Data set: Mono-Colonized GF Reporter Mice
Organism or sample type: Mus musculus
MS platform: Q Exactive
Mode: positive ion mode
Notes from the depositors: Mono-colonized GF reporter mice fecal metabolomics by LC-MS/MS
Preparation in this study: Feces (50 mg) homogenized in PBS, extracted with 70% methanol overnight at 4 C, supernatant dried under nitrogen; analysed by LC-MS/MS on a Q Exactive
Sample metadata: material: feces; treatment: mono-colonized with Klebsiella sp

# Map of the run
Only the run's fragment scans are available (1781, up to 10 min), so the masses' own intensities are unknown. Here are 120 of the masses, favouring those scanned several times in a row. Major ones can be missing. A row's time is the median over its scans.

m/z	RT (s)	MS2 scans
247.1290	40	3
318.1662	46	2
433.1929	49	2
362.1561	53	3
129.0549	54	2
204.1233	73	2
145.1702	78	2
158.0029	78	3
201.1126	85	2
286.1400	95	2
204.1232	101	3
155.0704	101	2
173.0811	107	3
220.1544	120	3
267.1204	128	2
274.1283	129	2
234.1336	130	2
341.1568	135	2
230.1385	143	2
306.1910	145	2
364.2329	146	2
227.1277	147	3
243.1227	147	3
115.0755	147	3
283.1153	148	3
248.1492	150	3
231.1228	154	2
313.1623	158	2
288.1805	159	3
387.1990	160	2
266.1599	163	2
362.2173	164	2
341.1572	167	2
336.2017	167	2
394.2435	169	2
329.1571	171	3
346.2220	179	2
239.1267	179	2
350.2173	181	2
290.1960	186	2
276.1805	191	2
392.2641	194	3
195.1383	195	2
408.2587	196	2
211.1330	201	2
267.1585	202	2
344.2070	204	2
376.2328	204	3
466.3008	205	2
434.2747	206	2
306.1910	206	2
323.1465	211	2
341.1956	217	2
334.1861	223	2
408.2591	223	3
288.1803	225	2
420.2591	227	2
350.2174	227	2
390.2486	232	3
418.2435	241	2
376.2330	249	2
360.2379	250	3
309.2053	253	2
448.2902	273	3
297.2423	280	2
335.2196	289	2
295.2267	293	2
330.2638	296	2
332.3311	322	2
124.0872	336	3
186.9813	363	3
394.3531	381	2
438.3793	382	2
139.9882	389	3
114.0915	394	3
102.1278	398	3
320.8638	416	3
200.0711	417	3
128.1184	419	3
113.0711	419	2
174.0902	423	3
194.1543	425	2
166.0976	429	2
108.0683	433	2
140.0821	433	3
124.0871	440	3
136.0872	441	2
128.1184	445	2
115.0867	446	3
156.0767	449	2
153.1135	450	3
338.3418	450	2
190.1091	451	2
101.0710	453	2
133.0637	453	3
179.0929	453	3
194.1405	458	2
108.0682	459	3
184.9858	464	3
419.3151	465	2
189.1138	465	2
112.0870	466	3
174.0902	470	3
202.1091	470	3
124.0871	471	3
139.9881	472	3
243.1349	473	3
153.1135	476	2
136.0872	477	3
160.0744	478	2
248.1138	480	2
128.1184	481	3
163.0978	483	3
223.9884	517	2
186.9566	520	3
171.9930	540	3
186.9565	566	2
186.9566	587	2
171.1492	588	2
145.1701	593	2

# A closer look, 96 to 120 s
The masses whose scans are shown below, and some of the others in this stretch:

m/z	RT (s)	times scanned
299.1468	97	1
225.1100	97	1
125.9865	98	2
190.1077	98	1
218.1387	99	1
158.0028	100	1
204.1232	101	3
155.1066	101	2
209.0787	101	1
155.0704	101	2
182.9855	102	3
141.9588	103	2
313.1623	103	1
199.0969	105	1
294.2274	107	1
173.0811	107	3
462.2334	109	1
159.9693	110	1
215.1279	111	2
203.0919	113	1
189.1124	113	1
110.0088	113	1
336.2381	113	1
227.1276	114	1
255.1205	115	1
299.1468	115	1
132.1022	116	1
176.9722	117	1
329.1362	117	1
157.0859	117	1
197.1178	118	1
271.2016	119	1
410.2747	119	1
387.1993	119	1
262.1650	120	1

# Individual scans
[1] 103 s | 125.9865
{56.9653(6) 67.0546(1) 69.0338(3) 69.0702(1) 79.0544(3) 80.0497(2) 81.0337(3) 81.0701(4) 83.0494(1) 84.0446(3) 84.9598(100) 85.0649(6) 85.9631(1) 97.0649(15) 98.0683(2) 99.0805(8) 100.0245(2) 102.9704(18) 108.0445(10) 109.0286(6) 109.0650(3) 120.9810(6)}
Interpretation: Reads as calcium adduct ion (CaC3H4NO2+). Confidence 0.65.

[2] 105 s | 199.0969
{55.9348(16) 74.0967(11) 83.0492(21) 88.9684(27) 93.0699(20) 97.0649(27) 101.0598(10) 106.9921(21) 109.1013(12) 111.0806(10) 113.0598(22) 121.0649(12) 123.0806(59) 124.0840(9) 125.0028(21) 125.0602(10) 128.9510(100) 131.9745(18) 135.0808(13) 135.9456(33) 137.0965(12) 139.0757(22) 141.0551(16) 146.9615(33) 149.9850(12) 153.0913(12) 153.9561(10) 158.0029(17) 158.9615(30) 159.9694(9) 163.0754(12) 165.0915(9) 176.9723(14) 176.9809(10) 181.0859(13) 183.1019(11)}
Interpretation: Neutral losses: H2O to 181.0859, 2 H2O to 163.0754, C2H4O2 to 139.0757, CH2O2 + H2O to 135.0808. Best ion formula, uncertain: C10H15O4+. Much of the strong signal is not assigned to this ion.

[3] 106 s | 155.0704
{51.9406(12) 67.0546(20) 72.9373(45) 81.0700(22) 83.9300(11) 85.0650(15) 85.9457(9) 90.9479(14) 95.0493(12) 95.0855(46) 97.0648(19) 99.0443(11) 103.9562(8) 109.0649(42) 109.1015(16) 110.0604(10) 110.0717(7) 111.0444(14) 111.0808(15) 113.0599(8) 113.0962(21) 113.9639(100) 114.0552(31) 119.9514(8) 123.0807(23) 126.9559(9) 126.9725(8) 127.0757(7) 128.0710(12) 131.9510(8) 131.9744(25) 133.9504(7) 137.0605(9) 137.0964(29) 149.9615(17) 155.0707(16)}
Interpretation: Neutral losses: CO2 to 111.0808, CH2O2 to 109.0649, C2H4O2 to 95.0493, C2H2O3 to 81.0700. Likely formula C8H10O3 ([M+H]+, ion C8H11O3+). Much of the strong signal is not assigned to this ion.

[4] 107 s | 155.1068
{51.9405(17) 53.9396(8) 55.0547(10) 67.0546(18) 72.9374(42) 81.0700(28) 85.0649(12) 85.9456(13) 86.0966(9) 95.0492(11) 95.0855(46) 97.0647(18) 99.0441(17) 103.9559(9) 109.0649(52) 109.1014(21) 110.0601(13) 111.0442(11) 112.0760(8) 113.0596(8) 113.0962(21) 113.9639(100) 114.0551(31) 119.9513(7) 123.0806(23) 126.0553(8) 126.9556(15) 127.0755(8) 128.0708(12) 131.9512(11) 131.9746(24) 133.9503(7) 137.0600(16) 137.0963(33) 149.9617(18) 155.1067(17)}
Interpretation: Neutral losses: H2O to 137.0963, C2H2O to 113.0962, C2H6O to 109.0649, C2H4O2 to 95.0855. Likely formula C9H14O2 ([M+H]+, ion C9H15O2+).

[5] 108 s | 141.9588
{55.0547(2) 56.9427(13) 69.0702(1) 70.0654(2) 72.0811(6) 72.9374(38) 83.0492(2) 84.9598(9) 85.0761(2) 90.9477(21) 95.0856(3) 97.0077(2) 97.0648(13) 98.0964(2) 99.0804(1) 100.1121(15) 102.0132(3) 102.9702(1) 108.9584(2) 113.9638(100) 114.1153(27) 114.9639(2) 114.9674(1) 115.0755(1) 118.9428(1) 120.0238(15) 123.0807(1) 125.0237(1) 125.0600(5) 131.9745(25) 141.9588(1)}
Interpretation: Reads as inorganic or metal-containing ion. Confidence 0.80.

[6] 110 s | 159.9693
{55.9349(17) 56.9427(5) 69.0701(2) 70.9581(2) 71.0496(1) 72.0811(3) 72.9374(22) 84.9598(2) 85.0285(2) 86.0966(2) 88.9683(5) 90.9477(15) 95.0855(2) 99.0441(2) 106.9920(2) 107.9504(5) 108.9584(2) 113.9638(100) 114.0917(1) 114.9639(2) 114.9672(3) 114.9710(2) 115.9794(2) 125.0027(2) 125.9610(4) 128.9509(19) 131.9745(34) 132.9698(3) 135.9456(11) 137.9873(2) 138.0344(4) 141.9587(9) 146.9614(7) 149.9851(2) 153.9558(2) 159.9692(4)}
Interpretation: Reads as inorganic or metal-containing ion. Confidence 0.80.

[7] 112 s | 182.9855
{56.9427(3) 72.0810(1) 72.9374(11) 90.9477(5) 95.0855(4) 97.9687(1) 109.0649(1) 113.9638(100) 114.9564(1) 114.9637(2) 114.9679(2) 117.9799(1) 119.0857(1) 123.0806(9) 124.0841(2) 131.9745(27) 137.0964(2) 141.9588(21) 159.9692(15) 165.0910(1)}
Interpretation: Reads as inorganic or metal-containing ion. Confidence 0.80.

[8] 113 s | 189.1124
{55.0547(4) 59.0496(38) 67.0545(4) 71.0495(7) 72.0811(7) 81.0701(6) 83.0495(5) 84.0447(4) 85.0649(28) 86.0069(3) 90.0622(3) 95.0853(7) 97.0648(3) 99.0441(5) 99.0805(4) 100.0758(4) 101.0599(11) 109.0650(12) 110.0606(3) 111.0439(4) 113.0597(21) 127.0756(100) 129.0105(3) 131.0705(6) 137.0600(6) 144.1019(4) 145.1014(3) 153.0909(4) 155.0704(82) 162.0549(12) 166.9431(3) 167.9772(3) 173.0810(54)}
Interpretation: Best ion formula, uncertain: C9H17O4+. This scan alone may not settle the call. Confidence 0.84.

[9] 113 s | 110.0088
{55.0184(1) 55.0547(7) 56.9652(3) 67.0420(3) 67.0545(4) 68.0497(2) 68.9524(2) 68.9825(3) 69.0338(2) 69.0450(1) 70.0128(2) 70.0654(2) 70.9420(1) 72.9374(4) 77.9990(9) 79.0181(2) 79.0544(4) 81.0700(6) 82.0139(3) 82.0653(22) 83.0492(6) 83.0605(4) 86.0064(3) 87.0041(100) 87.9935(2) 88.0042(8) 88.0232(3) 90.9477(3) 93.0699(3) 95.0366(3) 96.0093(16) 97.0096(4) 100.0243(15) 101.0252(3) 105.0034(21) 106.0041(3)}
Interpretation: Reads as magnesium adduct ion (MgC3H4NO2+). Confidence 0.94.

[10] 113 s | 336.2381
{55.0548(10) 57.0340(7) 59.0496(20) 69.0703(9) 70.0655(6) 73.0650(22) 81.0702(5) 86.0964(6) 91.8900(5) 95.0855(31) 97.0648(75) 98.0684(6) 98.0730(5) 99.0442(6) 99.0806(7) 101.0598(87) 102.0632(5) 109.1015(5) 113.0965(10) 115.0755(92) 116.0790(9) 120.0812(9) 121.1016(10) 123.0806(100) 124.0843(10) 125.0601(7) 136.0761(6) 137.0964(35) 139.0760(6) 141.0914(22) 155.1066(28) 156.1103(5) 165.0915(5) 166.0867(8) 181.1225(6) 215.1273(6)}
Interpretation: Likely formula C16H30O6 ([M+NH4]+, ion C16H34NO6+). Confidence 0.89.

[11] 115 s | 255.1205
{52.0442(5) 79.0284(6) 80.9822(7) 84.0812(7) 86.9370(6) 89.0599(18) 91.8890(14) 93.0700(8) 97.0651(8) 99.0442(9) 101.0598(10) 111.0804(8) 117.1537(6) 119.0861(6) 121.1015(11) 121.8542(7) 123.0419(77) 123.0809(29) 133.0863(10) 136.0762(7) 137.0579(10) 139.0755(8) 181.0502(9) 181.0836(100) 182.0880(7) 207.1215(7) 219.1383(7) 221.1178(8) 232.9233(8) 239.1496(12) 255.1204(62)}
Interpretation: Best ion formula, uncertain: C11H20NaO5+. Confidence 0.59.

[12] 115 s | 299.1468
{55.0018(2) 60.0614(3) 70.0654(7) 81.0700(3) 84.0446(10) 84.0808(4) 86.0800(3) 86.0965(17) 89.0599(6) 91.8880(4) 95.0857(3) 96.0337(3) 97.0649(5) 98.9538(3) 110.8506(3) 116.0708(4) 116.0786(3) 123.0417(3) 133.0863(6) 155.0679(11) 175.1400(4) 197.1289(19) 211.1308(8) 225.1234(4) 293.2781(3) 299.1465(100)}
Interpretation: Fragments with one fitting formula: 133.0863 C6H13O3+, 89.0599 C4H9O2+, 86.0965 C5H12N+, 84.0446 C4H6NO+, 70.0654 C4H8N+. Commonly read as 133.0863 (polyethylene glycol unit), 89.0599 (polyethylene glycol unit), 86.0965 (leucine or isoleucine immonium), though other structures fit.

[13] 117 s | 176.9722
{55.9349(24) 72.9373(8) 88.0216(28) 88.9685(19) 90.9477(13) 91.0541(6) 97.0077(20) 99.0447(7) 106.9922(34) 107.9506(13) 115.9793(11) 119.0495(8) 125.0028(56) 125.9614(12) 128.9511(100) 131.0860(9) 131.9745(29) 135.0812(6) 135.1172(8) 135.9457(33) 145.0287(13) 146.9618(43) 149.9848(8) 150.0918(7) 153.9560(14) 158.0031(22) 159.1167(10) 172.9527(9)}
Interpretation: Reads as inorganic or metal-containing ion. Confidence 0.80.

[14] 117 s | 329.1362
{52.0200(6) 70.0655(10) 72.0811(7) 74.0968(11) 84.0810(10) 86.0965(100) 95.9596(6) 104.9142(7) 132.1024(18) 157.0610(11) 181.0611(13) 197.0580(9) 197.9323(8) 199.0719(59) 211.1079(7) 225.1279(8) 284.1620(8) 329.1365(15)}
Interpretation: Fragments with one fitting formula: 157.0610 C6H9N2O3+, 132.1024 C6H14NO2+, 86.0965 C5H12N+, 74.0968 C4H12N+, 70.0655 C4H8N+. Commonly read as 86.0965 (leucine or isoleucine immonium), though other structures fit.

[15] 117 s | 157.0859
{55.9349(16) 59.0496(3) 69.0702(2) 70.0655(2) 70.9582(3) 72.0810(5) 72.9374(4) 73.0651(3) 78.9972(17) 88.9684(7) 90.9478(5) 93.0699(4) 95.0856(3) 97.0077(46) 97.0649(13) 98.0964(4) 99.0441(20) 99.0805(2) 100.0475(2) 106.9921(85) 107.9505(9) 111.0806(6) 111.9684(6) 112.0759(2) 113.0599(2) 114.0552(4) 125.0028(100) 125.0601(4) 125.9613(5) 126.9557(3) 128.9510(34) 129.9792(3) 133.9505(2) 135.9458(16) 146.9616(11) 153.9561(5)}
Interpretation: Neutral losses: C2H4O2 to 97.0649. Best ion formula, uncertain: C8H13O3+. Much of the strong signal is not assigned to this ion.

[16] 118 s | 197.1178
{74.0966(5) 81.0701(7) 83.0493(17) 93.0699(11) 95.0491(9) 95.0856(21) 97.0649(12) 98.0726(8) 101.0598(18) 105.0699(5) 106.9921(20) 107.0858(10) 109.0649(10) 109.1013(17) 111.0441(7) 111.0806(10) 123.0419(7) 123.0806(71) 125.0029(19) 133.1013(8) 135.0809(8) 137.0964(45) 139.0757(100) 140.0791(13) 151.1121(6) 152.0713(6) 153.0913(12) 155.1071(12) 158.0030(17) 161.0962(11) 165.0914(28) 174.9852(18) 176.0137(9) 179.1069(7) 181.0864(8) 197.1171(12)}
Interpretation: Neutral losses: CH4O to 165.0914, 2 H2O to 161.0962, C2H2O to 155.1071, C2H4O2 to 137.0964. Best ion formula, uncertain: C11H17O3+. Confidence 0.82.

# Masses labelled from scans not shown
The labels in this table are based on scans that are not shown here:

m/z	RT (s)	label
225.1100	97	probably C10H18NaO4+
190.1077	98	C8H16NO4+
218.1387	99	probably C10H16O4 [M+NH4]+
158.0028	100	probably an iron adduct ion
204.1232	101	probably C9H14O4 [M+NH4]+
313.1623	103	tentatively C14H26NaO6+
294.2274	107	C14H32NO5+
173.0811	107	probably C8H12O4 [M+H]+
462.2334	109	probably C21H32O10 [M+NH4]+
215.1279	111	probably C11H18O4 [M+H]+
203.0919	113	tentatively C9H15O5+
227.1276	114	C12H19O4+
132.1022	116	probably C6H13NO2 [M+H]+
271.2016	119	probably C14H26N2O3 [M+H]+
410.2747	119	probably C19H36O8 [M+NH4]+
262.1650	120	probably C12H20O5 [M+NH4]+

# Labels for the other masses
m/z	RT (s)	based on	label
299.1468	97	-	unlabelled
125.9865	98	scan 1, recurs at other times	probably a calcium adduct ion (perhaps background, or a peak's tail)
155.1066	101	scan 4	probably C9H14O2 [M+H]+
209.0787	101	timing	probably [M+Na]+ of the molecule that gives 204.1232 (C9H14O4)
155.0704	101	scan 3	probably C8H10O3 [M+H]+ (the spectrum may be mixed)
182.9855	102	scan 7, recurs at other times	probably an inorganic or metal-containing ion (perhaps background, or a peak's tail)
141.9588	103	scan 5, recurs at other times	probably an inorganic or metal-containing ion (perhaps background, or a peak's tail)
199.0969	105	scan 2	tentatively C10H15O4+ (the spectrum may be mixed)
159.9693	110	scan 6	probably an inorganic or metal-containing ion
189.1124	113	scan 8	tentatively C9H17O4+
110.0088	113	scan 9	probably a magnesium adduct ion
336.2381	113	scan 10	probably C16H30O6 [M+NH4]+
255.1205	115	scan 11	tentatively C11H20NaO5+
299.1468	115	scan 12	unlabelled
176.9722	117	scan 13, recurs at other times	probably an inorganic or metal-containing ion (perhaps background, or a peak's tail)
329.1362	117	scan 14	unlabelled
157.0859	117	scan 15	tentatively C8H13O3+ (the spectrum may be mixed)
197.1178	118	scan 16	tentatively C11H17O3+
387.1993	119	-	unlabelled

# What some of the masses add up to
- At 101 s, 2 masses probably come from one molecule, C9H14O4: 204.1232 [M+NH4]+ and 209.0787 [M+Na]+.